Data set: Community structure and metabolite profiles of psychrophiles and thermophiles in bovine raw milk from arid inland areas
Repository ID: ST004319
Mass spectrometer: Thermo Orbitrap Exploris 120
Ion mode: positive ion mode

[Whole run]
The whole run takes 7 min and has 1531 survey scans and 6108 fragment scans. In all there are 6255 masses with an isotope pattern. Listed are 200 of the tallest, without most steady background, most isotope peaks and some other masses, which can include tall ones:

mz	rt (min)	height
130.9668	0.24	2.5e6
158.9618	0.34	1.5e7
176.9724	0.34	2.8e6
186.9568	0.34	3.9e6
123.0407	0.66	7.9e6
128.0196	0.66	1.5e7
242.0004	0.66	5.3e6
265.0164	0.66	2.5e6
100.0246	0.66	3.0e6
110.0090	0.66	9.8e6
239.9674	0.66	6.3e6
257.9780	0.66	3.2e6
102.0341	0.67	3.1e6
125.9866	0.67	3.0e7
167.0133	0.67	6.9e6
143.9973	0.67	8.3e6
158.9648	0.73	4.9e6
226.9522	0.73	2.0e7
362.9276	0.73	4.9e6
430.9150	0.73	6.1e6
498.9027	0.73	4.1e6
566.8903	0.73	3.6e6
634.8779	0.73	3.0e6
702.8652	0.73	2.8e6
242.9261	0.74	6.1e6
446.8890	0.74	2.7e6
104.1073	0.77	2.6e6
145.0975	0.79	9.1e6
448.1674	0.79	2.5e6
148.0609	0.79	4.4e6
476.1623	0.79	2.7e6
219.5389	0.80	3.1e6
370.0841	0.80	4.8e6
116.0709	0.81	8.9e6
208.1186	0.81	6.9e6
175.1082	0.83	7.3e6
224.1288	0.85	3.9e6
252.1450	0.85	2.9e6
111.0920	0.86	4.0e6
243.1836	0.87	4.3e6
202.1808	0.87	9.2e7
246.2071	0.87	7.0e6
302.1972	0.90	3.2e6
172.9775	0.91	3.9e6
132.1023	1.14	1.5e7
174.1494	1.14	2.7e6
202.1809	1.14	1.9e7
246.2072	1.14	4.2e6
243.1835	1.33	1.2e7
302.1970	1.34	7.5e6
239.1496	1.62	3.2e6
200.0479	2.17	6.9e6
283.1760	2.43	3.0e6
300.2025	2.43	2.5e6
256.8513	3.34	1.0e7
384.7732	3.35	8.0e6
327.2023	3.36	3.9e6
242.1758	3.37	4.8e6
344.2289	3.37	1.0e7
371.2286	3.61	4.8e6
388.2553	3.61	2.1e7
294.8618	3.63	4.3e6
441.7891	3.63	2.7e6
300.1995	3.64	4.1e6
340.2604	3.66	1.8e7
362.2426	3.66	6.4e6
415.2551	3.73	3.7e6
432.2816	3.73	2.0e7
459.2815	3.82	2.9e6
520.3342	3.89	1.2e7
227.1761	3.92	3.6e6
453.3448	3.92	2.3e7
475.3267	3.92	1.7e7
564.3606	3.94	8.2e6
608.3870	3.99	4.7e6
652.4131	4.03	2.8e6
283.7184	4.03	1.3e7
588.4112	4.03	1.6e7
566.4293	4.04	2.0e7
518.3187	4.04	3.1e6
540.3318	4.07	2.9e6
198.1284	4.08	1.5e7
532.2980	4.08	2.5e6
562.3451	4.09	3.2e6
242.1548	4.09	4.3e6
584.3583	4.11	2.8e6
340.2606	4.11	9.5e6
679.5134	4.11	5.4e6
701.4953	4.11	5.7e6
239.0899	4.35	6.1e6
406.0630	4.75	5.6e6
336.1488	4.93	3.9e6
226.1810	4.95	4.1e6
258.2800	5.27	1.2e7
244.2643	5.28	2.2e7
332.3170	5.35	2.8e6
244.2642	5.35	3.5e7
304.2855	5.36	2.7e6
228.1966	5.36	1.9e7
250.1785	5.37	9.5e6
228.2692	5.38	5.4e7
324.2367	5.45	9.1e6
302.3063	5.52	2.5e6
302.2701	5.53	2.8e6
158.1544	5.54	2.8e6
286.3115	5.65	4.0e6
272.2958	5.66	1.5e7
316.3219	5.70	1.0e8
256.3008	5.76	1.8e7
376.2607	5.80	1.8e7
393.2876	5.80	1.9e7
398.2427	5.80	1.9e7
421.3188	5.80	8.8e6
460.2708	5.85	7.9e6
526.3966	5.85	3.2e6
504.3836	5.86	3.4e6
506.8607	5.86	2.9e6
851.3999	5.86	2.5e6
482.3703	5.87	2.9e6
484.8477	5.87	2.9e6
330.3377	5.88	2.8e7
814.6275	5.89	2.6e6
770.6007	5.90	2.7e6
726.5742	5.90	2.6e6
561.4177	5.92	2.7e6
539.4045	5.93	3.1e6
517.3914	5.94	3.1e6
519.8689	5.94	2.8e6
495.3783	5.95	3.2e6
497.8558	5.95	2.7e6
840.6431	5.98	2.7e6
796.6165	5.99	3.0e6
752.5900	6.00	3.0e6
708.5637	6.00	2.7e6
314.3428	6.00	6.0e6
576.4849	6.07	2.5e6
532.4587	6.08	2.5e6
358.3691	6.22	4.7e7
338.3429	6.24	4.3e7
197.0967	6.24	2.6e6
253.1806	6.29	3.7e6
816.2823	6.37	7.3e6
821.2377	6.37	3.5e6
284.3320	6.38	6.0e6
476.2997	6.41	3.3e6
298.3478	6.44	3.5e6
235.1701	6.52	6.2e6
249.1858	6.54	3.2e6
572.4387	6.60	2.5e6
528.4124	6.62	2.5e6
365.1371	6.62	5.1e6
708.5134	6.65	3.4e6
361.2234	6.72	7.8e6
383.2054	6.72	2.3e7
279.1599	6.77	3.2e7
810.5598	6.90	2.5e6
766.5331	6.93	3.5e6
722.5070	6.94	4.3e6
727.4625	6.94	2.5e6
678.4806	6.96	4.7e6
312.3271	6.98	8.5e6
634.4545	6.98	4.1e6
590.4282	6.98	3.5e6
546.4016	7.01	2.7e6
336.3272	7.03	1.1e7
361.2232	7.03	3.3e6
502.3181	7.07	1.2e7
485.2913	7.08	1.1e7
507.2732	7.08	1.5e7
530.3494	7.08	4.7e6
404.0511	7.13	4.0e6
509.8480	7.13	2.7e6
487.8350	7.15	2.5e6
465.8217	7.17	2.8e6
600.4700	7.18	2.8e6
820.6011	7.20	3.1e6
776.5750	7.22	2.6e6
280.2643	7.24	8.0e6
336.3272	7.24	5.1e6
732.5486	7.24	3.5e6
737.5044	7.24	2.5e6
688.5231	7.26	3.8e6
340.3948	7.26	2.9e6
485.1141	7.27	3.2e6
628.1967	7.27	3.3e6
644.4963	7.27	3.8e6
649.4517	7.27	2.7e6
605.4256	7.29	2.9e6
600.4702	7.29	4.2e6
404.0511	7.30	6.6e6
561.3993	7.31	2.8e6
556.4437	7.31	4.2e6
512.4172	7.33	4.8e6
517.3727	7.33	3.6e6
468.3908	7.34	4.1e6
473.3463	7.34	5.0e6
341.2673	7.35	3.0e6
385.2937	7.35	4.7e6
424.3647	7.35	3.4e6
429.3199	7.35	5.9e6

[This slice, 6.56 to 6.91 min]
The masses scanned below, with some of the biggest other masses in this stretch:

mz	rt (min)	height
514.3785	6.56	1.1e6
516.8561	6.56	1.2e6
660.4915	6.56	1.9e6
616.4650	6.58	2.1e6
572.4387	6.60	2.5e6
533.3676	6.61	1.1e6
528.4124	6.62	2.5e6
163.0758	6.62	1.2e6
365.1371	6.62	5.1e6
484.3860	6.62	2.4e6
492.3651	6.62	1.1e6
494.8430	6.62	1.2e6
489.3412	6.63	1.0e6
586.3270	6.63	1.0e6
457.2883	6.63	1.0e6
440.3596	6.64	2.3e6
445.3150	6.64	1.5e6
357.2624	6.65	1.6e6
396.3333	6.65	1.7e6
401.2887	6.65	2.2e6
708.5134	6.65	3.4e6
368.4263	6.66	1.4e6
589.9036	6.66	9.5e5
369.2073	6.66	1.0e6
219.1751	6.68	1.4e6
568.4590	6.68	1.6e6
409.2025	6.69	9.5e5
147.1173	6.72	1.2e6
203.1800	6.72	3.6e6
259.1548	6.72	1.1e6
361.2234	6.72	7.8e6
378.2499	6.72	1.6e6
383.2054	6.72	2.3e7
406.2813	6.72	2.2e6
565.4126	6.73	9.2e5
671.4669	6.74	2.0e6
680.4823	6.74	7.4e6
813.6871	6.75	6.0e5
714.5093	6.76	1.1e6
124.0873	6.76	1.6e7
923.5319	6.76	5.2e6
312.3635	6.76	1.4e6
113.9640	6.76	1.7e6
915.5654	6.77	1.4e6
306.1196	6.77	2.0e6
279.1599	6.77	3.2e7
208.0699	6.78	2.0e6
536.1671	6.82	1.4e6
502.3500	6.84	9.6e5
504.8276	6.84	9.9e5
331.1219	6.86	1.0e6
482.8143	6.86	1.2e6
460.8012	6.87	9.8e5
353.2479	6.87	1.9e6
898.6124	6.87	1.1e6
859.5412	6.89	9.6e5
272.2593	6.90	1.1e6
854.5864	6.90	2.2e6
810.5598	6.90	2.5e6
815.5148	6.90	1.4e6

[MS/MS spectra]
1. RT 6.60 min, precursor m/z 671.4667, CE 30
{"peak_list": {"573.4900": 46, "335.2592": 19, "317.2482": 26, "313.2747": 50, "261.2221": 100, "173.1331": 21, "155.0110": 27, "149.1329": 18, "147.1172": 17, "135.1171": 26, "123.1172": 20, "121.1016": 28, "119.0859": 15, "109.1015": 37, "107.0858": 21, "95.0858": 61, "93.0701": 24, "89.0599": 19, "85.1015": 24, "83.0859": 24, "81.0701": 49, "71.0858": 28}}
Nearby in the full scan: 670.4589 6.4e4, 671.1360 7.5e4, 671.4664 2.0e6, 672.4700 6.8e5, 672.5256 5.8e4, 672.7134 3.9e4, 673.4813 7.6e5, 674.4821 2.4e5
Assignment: Ion C37H68O8P+, likely [M+H]+ of C37H67O8P; structure open. Class: Glycerophospholipids.
Peak assignments:
- 573.4900 C37H65O4+ loss of H3PO4
- 335.2592 C21H35O3+
- 317.2482 C21H33O2+
- 313.2747 C19H37O3+
- 261.2221 C18H29O+
- 173.1331 C13H17+
- 155.0110 C3H8O5P+
- 149.1329 C11H17+
- 147.1172 C11H15+
- 135.1171 C10H15+
- 123.1172 C9H15+
- 121.1016 C9H13+
- 119.0859 C9H11+
- 109.1015 C8H13+
- 107.0858 C8H11+
- 95.0858 C7H11+
- 93.0701 C7H9+
- 85.1015 C6H13+
- 83.0859 C6H11+
- 81.0701 C6H9+
- 71.0858 C5H11+

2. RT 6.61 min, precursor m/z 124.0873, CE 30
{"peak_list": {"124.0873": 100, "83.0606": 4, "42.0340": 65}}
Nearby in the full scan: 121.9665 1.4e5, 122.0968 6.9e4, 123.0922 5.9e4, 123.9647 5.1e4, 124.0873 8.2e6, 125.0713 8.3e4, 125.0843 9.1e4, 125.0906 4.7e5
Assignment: Ion C6H10N3+, likely [M+H]+ of C6H9N3; structure open.
Possible structures for C6H9N3 [M+H]+ (probability):
- 2,4,6-trimethyl-1,3,5-triazine, Cc1nc(C)nc(C)n1 43%
- 3,3'-Iminobispropanenitrile, N#CCCNCCC#N 10%
- 2,5-dimethylpyrimidin-4-amine, Cc1ncc(C)c(N)n1 3%
- other 44%
Peak assignments:
- 124.0873 precursor
- 83.0606 C4H7N2+ loss of C2H3N
- 42.0340 C2H4N+ loss of C4H6N2

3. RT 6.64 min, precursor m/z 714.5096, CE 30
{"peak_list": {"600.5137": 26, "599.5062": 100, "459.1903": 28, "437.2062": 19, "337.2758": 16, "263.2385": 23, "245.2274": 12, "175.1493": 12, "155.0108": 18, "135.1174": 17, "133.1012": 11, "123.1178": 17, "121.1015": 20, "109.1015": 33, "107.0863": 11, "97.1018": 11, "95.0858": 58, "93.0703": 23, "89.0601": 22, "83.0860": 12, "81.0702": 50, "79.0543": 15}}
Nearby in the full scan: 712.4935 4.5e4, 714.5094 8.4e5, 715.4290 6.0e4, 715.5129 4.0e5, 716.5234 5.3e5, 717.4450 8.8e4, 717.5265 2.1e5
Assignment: Ion formula C39H73NO8P+; adduct and structure open. Class: Glycerophospholipids.
Peak assignments:
- 600.5137 C35H71NO4P+ loss of C4H2O4
- 263.2385 C18H31O+
- 245.2274 C18H29+
- 175.1493 C13H19+
- 155.0108 C3H8O5P+
- 135.1174 C10H15+
- 133.1012 C10H13+
- 123.1178 C9H15+
- 121.1015 C9H13+
- 109.1015 C8H13+
- 107.0863 C8H11+
- 97.1018 C7H13+
- 95.0858 C7H11+
- 93.0703 C7H9+
- 83.0860 C6H11+
- 81.0702 C6H9+
- 79.0543 C6H7+

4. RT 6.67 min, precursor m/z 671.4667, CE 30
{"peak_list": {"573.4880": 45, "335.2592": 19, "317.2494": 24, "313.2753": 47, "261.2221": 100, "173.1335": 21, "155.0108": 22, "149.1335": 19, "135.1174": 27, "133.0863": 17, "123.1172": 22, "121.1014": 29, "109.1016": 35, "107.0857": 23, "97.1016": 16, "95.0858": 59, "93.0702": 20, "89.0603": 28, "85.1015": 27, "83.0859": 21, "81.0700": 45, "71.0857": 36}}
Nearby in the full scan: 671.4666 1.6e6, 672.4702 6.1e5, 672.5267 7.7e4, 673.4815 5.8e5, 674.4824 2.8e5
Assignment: Ion C37H68O8P+, likely [M+H]+ of C37H67O8P; structure open. Class: Glycerophospholipids.
Peak assignments:
- 573.4880 C37H65O4+ loss of H3PO4
- 335.2592 C21H35O3+
- 317.2494 C21H33O2+
- 313.2753 C19H37O3+
- 261.2221 C18H29O+
- 173.1335 C13H17+
- 155.0108 C3H8O5P+
- 149.1335 C11H17+
- 135.1174 C10H15+
- 123.1172 C9H15+
- 121.1014 C9H13+
- 109.1016 C8H13+
- 107.0857 C8H11+
- 97.1016 C7H13+
- 95.0858 C7H11+
- 93.0702 C7H9+
- 85.1015 C6H13+
- 83.0859 C6H11+
- 81.0700 C6H9+
- 71.0857 C5H11+

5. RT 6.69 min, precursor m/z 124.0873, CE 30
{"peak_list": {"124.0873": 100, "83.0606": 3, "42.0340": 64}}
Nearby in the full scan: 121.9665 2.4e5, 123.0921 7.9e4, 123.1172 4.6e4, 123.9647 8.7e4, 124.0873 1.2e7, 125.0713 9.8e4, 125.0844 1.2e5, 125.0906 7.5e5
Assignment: Ion C6H10N3+, likely [M+H]+ of C6H9N3; structure open.
Possible structures for C6H9N3 [M+H]+ (probability):
- 2,4,6-trimethyl-1,3,5-triazine, Cc1nc(C)nc(C)n1 43%
- 3,3'-Iminobispropanenitrile, N#CCCNCCC#N 10%
- 2,5-dimethylpyrimidin-4-amine, Cc1ncc(C)c(N)n1 3%
- other 44%
Peak assignments:
- 124.0873 precursor
- 83.0606 C4H7N2+ loss of C2H3N
- 42.0340 C2H4N+ loss of C4H6N2

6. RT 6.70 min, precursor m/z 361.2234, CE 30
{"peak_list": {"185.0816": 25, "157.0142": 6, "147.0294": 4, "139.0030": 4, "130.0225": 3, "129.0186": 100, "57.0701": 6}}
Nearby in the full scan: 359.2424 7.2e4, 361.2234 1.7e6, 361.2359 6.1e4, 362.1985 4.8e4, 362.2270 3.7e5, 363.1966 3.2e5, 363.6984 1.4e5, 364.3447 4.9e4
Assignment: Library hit: Tributyl citrate; C18H32O7; [M+H]+; C(CC)COC(=O)CC(O)(CC(=O)OCCCC)C(=O)OCCCC. Belongs to Carboxylic acids and derivatives.
Peak assignments:
- 185.0816 C9H13O4+ loss of C9H20O3
- 157.0142 C6H5O5+
- 129.0186 C5H5O4+
- 57.0701 C4H9+ from *CCCC

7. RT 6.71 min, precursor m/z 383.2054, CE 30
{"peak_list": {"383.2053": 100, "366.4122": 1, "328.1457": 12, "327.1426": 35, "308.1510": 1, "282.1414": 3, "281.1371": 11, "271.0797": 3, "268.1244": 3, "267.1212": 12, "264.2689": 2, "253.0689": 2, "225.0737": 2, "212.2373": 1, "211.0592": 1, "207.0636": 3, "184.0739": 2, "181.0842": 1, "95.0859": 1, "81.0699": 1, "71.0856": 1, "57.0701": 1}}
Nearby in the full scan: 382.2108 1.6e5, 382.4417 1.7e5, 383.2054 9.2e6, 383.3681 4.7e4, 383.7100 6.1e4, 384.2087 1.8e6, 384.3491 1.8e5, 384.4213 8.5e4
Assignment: Comes out with scan 6, and the two masses fit one molecule, C18H32O7, as [M+H]+ there and [M+Na]+ here. Likely Tributyl citrate, CCCCOC(=O)CC(O)(CC(=O)OCCCC)C(=O)OCCCC (C18H32O7, [M+Na]+). Class: Carboxylic acids and derivatives.
Possible structures for C18H32O7 [M+Na]+ (probability):
- Tributyl citrate, CCCCOC(=O)CC(O)(CC(=O)OCCCC)C(=O)OCCCC 85%
- tris(2-methylpropyl) 2-hydroxypropane-1,2,3-tricarboxylate, CC(C)COC(=O)CC(O)(CC(=O)OCC(C)C)C(=O)OCC(C)C 6%
- other 9%
Peak assignments:
- 383.2053 precursor
- 327.1426 C14H24NaO7+ loss of C4H8
- 281.1371 C13H22NaO5+ loss of C5H10O2
- 271.0797 C10H16NaO7+ loss of C8H16
- 267.1212 C12H20NaO5+ loss of C6H12O2
- 253.0689 C10H14NaO6+ loss of C8H18O
- 225.0737 C9H14NaO5+ loss of C9H18O2
- 207.0636 C9H12NaO4+ loss of C9H20O3
- 181.0842 C8H14NaO3+
- 81.0699 C6H9+
- 57.0701 C4H9+ from *CCCC

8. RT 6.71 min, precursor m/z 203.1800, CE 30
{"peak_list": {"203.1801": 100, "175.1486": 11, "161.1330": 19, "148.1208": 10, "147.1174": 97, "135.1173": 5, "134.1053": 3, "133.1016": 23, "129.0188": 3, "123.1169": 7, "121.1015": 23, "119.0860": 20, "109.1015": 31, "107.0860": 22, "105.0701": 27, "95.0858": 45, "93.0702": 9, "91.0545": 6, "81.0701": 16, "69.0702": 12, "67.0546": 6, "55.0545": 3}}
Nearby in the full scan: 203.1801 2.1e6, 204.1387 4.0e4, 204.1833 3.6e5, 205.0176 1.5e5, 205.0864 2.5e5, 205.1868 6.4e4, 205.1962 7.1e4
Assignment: Ion formula C15H23+; adduct and structure open.
Peak assignments:
- 203.1801 precursor
- 175.1486 C13H19+ loss of C2H4
- 161.1330 C12H17+ loss of C3H6
- 147.1174 C11H15+ loss of C4H8
- 135.1173 C10H15+ loss of C5H8
- 133.1016 C10H13+ loss of C5H10
- 123.1169 C9H15+ loss of C6H8
- 121.1015 C9H13+ loss of C6H10
- 119.0860 C9H11+ loss of C6H12
- 109.1015 C8H13+ loss of C7H10
- 107.0860 C8H11+ loss of C7H12
- 105.0701 C8H9+ loss of C7H14
- 95.0858 C7H11+ loss of C8H12
- 93.0702 C7H9+ loss of C8H14
- 91.0545 C7H7+ loss of C8H16
- 81.0701 C6H9+ loss of C9H14
- 69.0702 C5H9+ loss of C10H14
- 67.0546 C5H7+ loss of C10H16

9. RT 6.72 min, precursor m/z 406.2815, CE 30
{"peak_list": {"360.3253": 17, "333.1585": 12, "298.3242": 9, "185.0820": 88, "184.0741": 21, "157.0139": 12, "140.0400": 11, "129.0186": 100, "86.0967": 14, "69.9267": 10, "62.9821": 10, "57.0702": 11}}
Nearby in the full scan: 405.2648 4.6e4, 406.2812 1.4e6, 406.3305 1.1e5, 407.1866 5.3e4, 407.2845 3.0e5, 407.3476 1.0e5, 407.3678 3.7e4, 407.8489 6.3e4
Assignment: Ion C20H40NO7+, likely [M+NH4]+ of C20H36O7; structure open. Class: Carboxylic acids and derivatives.
Possible structures for C20H36O7 [M+NH4]+ (probability):
- CCCCCCOC(=O)C(O)(CC(=O)OCCCC)CC(=O)OCCCC 23%
- CCCCCCOC(=O)CC(O)(CC(=O)OCCCC)C(=O)OCCCC (in silico) 8%
- 2-hydroxy-2-(2-oxo-2-tetradecoxyethyl)butanedioic acid, CCCCCCCCCCCCCCOC(=O)CC(O)(CC(=O)O)C(=O)O 4%
- other 65%
Peak assignments:
- 185.0820 C9H13O4+
- 157.0139 C6H5O5+
- 129.0186 C5H5O4+
- 57.0702 C4H9+

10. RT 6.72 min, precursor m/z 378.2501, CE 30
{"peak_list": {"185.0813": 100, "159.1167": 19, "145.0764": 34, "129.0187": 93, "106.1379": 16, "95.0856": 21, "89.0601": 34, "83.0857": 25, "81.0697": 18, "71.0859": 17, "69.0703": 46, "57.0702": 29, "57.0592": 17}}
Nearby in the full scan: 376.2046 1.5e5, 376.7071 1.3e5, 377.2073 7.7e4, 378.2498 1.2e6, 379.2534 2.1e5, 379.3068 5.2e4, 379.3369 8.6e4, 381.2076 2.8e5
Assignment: Elutes with scan 6, and together they fit one molecule, C18H32O7, as [M+H]+ there and [M+NH4]+ here. [M+NH4]+ of C18H32O7; best candidate, uncertain: Tributyl citrate, CCCCOC(=O)CC(O)(CC(=O)OCCCC)C(=O)OCCCC.
Possible structures for C18H32O7 [M+NH4]+ (probability):
- Tributyl citrate, CCCCOC(=O)CC(O)(CC(=O)OCCCC)C(=O)OCCCC 51%
- tris(2-methylpropyl) 2-hydroxypropane-1,2,3-tricarboxylate, CC(C)COC(=O)CC(O)(CC(=O)OCC(C)C)C(=O)OCC(C)C 12%
- dibutyl 2-(1-butylperoxyethenyl)-2-hydroxybutanedioate, C=C(OOCCCC)C(O)(CC(=O)OCCCC)C(=O)OCCCC 11%
- CCCCCCCCOC(=O)CC(O)(CC(=O)OCCCC)C(=O)O 4%
- tributyl 1-hydroxypropane-1,2,3-tricarboxylate, CCCCOC(=O)CC(C(=O)OCCCC)C(O)C(=O)OCCCC 3%
- other 19%
Peak assignments:
- 185.0813 C9H13O4+
- 159.1167 C12H15+
- 129.0187 C5H5O4+
- 95.0856 C7H11+
- 89.0601 C4H9O2+
- 83.0857 C6H11+
- 81.0697 C6H9+
- 71.0859 C5H11+
- 69.0703 C5H9+
- 57.0702 C4H9+

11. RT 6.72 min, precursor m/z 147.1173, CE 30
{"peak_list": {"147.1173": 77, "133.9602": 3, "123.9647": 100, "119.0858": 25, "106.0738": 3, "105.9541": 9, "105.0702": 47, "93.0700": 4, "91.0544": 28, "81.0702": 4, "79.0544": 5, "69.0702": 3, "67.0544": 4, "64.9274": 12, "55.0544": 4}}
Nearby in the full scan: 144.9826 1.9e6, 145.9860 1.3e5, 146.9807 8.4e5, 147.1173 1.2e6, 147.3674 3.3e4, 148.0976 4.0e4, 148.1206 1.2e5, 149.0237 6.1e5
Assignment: Tentative composition C11H15+.

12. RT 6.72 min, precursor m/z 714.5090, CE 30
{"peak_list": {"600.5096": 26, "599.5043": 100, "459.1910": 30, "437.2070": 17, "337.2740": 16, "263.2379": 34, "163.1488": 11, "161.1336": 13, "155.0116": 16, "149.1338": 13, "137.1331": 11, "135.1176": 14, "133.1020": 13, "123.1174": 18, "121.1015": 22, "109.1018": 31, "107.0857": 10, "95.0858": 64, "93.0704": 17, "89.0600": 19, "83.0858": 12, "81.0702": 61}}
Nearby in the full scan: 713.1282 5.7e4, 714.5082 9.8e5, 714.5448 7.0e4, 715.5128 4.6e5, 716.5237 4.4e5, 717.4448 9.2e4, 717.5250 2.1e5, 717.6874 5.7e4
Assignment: Ion formula C39H73NO8P+; adduct and structure open. Class: Glycerophospholipids.
Peak assignments:
- 337.2740 C21H37O3+
- 263.2379 C18H31O+
- 163.1488 C12H19+
- 161.1336 C12H17+
- 155.0116 C3H8O5P+
- 149.1338 C11H17+
- 137.1331 C10H17+
- 135.1176 C10H15+
- 133.1020 C10H13+
- 123.1174 C9H15+
- 121.1015 C9H13+
- 109.1018 C8H13+
- 107.0857 C8H11+
- 95.0858 C7H11+
- 93.0704 C7H9+
- 83.0858 C6H11+
- 81.0702 C6H9+

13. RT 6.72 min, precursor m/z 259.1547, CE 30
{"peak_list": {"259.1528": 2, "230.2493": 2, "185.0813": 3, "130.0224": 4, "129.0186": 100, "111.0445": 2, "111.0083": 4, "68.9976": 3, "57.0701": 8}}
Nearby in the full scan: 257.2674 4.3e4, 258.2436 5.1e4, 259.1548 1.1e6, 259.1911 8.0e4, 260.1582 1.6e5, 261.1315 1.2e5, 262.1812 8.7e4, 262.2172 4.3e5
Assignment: Ion C13H23O5+, likely [M+H]+ of C13H22O5; structure open. Class: Keto acids and derivatives.
Possible structures for C13H22O5 [M+H]+ (probability):
- bis(2-methylpropyl) 3-oxopentanedioate, CC(C)COC(=O)CC(=O)CC(=O)OCC(C)C 13%
- dibutyl 3-oxopentanedioate, CCCCOC(=O)CC(=O)CC(=O)OCCCC 8%
- dibutyl 2-acetylpropanedioate, CCCCOC(=O)C(C(C)=O)C(=O)OCCCC 6%
- bis(2-methylpropyl) 2-acetylpropanedioate, CC(=O)C(C(=O)OCC(C)C)C(=O)OCC(C)C 5%
- other 68%
Peak assignments:
- 259.1528 precursor
- 129.0186 C5H5O4+ loss of C8H18O
- 111.0083 C5H3O3+
- 57.0701 C4H9+

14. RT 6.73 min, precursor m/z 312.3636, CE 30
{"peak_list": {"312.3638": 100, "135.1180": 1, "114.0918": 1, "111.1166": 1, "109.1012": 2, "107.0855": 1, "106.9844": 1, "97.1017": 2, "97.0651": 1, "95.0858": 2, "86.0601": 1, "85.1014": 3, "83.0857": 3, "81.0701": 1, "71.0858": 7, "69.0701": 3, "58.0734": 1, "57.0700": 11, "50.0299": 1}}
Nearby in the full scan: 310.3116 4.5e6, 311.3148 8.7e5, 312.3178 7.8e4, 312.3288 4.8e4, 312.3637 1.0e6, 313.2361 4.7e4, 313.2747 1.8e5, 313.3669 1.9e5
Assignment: Tentative composition C21H46N+.
Peak assignments:
- 312.3638 precursor
- 111.1166 C8H15+
- 97.1017 C7H13+
- 85.1014 C6H13+
- 83.0857 C6H11+
- 71.0858 C5H11+
- 69.0701 C5H9+
- 57.0700 C4H9+

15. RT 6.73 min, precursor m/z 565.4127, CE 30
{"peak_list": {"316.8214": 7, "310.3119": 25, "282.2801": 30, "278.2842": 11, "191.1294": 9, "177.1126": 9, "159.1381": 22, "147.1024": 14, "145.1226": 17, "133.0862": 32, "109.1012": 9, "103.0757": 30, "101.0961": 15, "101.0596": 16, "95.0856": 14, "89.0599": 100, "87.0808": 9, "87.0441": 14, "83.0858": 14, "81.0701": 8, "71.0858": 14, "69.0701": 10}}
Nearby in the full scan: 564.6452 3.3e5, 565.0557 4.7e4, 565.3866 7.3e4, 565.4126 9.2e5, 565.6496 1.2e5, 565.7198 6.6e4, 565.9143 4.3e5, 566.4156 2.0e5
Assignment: Small ions: 159.1381 C9H19O2+, 147.1024 C7H15O3+, 145.1226 C8H17O2+, 133.0862 C6H13O3+, 109.1012 C8H13+, 103.0757 C5H11O2+, 101.0961 C6H13O+, 101.0596 C5H9O2+, 95.0856 C7H11+, 89.0599 C4H9O2+, 87.0808 C5H11O+, 87.0441 C4H7O2+, 83.0858 C6H11+, 81.0701 C6H9+, 71.0858 C5H11+, 69.0701 C5H9+. Commonly read as 133.0862 (polyethylene glycol unit), 89.0599 (polyethylene glycol unit), though other structures fit. The spectrum may be mixed.

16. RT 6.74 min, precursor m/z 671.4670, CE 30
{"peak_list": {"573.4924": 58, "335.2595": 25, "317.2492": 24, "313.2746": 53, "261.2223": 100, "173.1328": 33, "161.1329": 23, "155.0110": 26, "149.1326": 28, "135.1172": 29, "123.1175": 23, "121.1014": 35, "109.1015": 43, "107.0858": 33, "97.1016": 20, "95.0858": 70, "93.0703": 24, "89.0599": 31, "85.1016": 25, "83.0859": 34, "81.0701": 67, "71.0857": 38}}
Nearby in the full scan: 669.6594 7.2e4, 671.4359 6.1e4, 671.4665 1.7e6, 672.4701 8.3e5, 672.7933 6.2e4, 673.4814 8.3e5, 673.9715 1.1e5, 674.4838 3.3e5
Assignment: Ion C37H68O8P+, likely [M+H]+ of C37H67O8P; structure open. Class: Glycerophospholipids.
Peak assignments:
- 335.2595 C21H35O3+
- 317.2492 C21H33O2+
- 313.2746 C19H37O3+
- 261.2223 C18H29O+
- 173.1328 C13H17+
- 161.1329 C12H17+
- 155.0110 C3H8O5P+
- 149.1326 C11H17+
- 135.1172 C10H15+
- 123.1175 C9H15+
- 121.1014 C9H13+
- 109.1015 C8H13+
- 107.0858 C8H11+
- 97.1016 C7H13+
- 95.0858 C7H11+
- 93.0703 C7H9+
- 85.1016 C6H13+
- 83.0859 C6H11+
- 81.0701 C6H9+
- 71.0857 C5H11+

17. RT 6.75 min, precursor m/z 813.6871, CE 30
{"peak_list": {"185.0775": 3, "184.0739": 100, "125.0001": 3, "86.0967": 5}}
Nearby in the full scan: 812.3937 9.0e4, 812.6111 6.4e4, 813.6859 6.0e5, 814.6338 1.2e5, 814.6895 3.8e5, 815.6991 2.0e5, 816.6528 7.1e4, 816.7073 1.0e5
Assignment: SM 42:2;O2, C47H93N2O6P, [M+H]+; sphingomyelin by its class-specific fragments. Only the total of carbons and double bonds is known.
Peak assignments:
- 184.0739 C5H15NO4P+
- 86.0967 C5H12N+

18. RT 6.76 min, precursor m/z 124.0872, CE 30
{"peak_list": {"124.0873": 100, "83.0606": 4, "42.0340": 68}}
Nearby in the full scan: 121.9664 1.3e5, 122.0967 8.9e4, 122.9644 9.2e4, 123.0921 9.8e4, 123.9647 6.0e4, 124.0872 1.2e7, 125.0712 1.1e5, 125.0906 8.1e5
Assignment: Ion C6H10N3+, likely [M+H]+ of C6H9N3; structure open.
Possible structures for C6H9N3 [M+H]+ (probability):
- 2,4,6-trimethyl-1,3,5-triazine, Cc1nc(C)nc(C)n1 43%
- 3,3'-Iminobispropanenitrile, N#CCCNCCC#N 10%
- 2,5-dimethylpyrimidin-4-amine, Cc1ncc(C)c(N)n1 3%
- other 44%
Peak assignments:
- 124.0873 precursor
- 83.0606 C4H7N2+ loss of C2H3N
- 42.0340 C2H4N+ loss of C4H6N2

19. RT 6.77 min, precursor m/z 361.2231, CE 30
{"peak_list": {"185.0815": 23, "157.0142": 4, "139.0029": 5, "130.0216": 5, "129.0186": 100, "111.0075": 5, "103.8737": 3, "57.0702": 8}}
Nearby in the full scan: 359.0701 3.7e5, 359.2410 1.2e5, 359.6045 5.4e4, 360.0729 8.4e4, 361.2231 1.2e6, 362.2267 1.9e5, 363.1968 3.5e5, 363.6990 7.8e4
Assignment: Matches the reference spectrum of Tributyl citrate. Formula C18H32O7, ion [M+H]+, structure CCCCOC(=O)CC(O)(CC(=O)OCCCC)C(=O)OCCCC. Stereochemistry is not determined. (Organic acids and derivatives / Carboxylic acids and derivatives).
Peak assignments:
- 185.0815 C9H13O4+ loss of C9H20O3
- 157.0142 C6H5O5+
- 129.0186 C5H5O4+
- 111.0075 C5H3O3+
- 57.0702 C4H9+ from *CCCC

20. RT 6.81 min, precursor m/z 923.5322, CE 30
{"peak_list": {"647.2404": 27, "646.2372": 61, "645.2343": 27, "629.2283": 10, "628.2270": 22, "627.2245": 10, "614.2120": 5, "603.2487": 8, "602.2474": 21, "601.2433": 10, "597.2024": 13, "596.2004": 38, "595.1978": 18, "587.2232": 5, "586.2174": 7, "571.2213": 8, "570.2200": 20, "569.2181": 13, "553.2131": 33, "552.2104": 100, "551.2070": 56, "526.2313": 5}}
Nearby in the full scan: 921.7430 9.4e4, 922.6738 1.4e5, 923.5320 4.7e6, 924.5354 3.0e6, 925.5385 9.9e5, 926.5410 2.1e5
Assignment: Tentative composition C55H72N4NaO7+. This ion alone may not settle the call.

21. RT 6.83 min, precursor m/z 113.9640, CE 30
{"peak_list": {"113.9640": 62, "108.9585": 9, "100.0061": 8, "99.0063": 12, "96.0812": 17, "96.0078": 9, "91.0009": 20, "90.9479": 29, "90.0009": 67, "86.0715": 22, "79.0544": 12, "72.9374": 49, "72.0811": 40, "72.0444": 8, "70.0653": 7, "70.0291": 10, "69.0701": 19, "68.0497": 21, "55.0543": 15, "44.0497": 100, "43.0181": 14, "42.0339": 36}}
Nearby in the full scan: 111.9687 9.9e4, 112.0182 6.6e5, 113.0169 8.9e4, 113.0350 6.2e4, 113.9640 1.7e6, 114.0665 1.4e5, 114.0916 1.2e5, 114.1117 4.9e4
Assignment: Not annotated.

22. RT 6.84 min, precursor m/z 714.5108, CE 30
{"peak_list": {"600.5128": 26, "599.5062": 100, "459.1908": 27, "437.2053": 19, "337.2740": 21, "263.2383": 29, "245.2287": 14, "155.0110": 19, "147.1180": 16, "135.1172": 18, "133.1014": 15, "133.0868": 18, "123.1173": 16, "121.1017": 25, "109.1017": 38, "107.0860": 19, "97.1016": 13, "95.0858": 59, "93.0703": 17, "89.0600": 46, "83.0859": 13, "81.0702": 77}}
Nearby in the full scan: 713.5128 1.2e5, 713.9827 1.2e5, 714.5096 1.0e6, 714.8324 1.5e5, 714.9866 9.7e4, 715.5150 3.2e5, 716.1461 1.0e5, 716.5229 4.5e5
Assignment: Ion formula C39H73NO8P+; adduct and structure open. Class: Glycerophospholipids.
Peak assignments:
- 600.5128 C35H71NO4P+ loss of C4H2O4
- 337.2740 C21H37O3+
- 263.2383 C18H31O+
- 155.0110 C3H8O5P+
- 147.1180 C11H15+
- 135.1172 C10H15+
- 133.1014 C10H13+
- 123.1173 C9H15+
- 121.1017 C9H13+
- 109.1017 C8H13+
- 107.0860 C8H11+
- 97.1016 C7H13+
- 95.0858 C7H11+
- 93.0703 C7H9+
- 83.0859 C6H11+
- 81.0702 C6H9+

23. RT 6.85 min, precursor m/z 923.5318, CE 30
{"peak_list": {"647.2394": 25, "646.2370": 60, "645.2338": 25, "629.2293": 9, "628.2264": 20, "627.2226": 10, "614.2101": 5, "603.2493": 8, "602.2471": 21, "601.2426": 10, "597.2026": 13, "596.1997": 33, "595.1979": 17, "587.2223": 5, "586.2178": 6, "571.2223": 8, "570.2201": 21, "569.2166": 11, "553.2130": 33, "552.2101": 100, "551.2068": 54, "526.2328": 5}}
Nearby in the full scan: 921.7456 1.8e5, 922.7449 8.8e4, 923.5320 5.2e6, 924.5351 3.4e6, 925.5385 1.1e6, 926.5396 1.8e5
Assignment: Tentative composition C55H72N4NaO7+. This ion alone may not settle the call.

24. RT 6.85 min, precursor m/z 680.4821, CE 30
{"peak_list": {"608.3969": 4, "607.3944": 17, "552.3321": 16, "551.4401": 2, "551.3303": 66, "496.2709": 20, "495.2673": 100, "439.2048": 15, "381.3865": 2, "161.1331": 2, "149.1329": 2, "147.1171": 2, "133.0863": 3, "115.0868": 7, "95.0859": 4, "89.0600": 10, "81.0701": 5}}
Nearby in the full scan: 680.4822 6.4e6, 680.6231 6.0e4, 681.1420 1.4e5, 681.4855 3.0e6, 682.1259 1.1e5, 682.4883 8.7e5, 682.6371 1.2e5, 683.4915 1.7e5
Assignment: [M+NH4]+ of C42H63O4P; best candidate, uncertain: Tris(2,4-di-tert-butylphenyl)phosphate, CC(C)(C)c1ccc(OP(=O)(Oc2ccc(C(C)(C)C)cc2C(C)(C)C)Oc2ccc(C(C)(C)C)cc2C(C)(C)C)c(C(C)(C)C)c1. Class: Organic phosphoric acids and derivatives.
Possible structures for C42H63O4P [M+NH4]+ (probability):
- Tris(2,4-di-tert-butylphenyl)phosphate, CC(C)(C)c1ccc(OP(=O)(Oc2ccc(C(C)(C)C)cc2C(C)(C)C)Oc2ccc(C(C)(C)C)cc2C(C)(C)C)c(C(C)(C)C)c1 60%
- other 40%
Peak assignments:
- 607.3944 C38H56O4P+ loss of C4H11N
- 551.3303 C34H48O4P+ loss of C8H19N
- 495.2673 C30H40O4P+ loss of C12H27N
- 439.2048 C26H32O4P+
- 95.0859 C7H11+
- 81.0701 C6H9+

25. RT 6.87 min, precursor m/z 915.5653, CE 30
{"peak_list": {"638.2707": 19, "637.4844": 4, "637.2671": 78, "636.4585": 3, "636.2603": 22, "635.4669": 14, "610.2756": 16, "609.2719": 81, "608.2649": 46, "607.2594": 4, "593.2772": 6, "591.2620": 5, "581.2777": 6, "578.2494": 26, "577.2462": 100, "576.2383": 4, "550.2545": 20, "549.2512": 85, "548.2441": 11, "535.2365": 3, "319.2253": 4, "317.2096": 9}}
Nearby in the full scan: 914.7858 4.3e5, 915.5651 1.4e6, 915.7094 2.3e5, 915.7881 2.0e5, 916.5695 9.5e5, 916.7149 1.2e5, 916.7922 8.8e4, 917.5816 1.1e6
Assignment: Tentative composition C56H75N4O7+.
Peak assignments:
- 637.2671 C36H37N4O7+
- 636.2603 C36H36N4O7+•
- 609.2719 C35H37N4O6+
- 593.2772 C35H37N4O5+
- 591.2620 C35H35N4O5+
- 581.2777 C34H37N4O5+
- 577.2462 C34H33N4O5+
- 549.2512 C33H33N4O4+
- 548.2441 C35H34NO5+

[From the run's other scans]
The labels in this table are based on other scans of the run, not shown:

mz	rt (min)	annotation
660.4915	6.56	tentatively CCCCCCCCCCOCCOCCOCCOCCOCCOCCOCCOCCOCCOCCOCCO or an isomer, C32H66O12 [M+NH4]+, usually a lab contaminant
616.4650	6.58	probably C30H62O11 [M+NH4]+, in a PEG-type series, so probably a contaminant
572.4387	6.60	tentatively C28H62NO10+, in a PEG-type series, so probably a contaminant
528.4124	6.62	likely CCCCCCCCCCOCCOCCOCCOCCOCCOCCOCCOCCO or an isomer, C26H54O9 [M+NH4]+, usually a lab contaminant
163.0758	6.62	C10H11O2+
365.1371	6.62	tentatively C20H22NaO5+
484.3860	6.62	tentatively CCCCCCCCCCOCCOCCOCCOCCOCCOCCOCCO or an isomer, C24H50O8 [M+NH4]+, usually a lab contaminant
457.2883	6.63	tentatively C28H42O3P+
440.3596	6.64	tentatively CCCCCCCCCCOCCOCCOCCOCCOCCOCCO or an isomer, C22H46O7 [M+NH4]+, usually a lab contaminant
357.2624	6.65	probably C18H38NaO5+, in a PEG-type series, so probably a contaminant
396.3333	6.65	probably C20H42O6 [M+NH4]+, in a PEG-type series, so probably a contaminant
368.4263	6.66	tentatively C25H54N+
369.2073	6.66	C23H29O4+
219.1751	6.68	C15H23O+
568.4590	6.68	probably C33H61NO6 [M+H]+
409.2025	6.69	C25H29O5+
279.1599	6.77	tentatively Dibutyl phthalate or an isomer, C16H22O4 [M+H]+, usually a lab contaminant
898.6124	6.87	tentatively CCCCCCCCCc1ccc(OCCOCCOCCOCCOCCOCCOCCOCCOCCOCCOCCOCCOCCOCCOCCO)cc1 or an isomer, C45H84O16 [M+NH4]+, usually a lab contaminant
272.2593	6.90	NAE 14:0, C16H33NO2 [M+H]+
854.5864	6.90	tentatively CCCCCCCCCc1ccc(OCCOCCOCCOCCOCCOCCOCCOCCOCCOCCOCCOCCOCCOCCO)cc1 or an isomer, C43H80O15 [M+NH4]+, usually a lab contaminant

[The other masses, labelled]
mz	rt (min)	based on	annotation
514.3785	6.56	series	probably an ethoxylated polymer, one of a series with steps of C2H4O
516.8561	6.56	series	probably an ethoxylated polymer, one of a series with steps of C2H4O
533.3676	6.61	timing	probably [M+Na]+ of the molecule that gives 528.4124 (likely CCCCCCCCCCOCCOCCOCCOCCOCCOCCOCCOCCO or an isomer), usually a lab contaminant
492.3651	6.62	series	probably an ethoxylated polymer, one of a series with steps of C2H4O
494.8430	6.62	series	probably an ethoxylated polymer, one of a series with steps of C2H4O
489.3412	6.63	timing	probably [M+Na]+ of the molecule that gives 484.3860 (tentatively CCCCCCCCCCOCCOCCOCCOCCOCCOCCOCCO or an isomer), usually a lab contaminant
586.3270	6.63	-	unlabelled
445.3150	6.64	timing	probably [M+Na]+ of the molecule that gives 440.3596 (tentatively CCCCCCCCCCOCCOCCOCCOCCOCCOCCO or an isomer), usually a lab contaminant
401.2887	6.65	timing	probably [M+Na]+ of the molecule that gives 396.3333 (C20H42O6), in a PEG-type series, so probably a contaminant
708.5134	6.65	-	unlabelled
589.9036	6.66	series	probably an ethoxylated polymer, one of a series with steps of C2H4O
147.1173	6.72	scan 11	tentatively C11H15+
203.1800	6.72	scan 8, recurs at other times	C15H23+ (perhaps background, or a peak's tail)
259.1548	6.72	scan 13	probably C13H22O5 [M+H]+
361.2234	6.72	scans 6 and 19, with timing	probably [M+H]+ of the molecule that gives 383.2054 (likely Tributyl citrate), usually a lab contaminant
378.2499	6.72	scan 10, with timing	probably [M+NH4]+ of the molecule that gives 383.2054 (likely Tributyl citrate), usually a lab contaminant
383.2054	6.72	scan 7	likely Tributyl citrate, C18H32O7 [M+Na]+, usually a lab contaminant
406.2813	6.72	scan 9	probably C20H36O7 [M+NH4]+
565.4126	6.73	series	probably an ethoxylated polymer, one of a series with steps of C2H4O
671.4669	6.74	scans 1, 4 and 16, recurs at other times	probably C37H67O8P [M+H]+ (perhaps background, or a peak's tail)
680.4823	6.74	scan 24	tentatively Tris(2,4-di-tert-butylphenyl)phosphate, C42H63O4P [M+NH4]+, usually a lab contaminant
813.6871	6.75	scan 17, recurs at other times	SM 42:2;O2, C47H93N2O6P [M+H]+ (perhaps background, or a peak's tail)
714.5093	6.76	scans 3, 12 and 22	C39H73NO8P+
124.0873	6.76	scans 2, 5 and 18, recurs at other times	probably C6H9N3 [M+H]+ (perhaps background, or a peak's tail)
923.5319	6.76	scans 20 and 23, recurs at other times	tentatively C55H72N4NaO7+ (perhaps background, or a peak's tail)
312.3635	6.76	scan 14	tentatively C21H46N+
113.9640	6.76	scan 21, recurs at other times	unlabelled (perhaps background, or a peak's tail)
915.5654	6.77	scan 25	tentatively C56H75N4O7+
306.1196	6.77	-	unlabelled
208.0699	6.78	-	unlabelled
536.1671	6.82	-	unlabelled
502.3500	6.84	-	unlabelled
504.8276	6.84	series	probably an ethoxylated polymer, one of a series with steps of C2H4O
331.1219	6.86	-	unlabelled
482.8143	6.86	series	probably an ethoxylated polymer, one of a series with steps of C2H4O
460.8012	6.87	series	probably an ethoxylated polymer, one of a series with steps of C2H4O
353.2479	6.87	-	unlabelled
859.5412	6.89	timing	probably [M+Na]+ of the molecule that gives 854.5864 (C43H80O15), usually a lab contaminant
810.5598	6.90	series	probably an ethoxylated polymer, one of a series with steps of C2H4O
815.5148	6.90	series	probably an ethoxylated polymer, one of a series with steps of C2H4O

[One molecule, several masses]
- At 6.62 min, 2 masses probably come from one molecule, likely CCCCCCCCCCOCCOCCOCCOCCOCCOCCOCCOCCO or an isomer (C26H54O9), usually a lab contaminant: 528.4124 [M+NH4]+ and 533.3676 [M+Na]+.
- At 6.62 min, 2 masses probably come from one molecule, tentatively CCCCCCCCCCOCCOCCOCCOCCOCCOCCOCCO or an isomer (C24H50O8), usually a lab contaminant: 484.3860 [M+NH4]+ and 489.3412 [M+Na]+.
- At 6.64 min, 2 masses probably come from one molecule, tentatively CCCCCCCCCCOCCOCCOCCOCCOCCOCCO or an isomer (C22H46O7), usually a lab contaminant: 440.3596 [M+NH4]+ and 445.3150 [M+Na]+.
- At 6.65 min, 2 masses probably come from one molecule, C20H42O6, in a PEG-type series, so probably a contaminant: 396.3333 [M+NH4]+ and 401.2887 [M+Na]+.
- At 6.72 min, 3 masses probably come from one molecule, likely Tributyl citrate (C18H32O7), usually a lab contaminant: 383.2054 [M+Na]+, 361.2234 [M+H]+ and 378.2499 [M+NH4]+.
- At 6.90 min, 2 masses probably come from one molecule, tentatively CCCCCCCCCc1ccc(OCCOCCOCCOCCOCCOCCOCCOCCOCCOCCOCCOCCOCCOCCO)cc1 or an isomer (C43H80O15), usually a lab contaminant: 854.5864 [M+NH4]+ and 859.5412 [M+Na]+.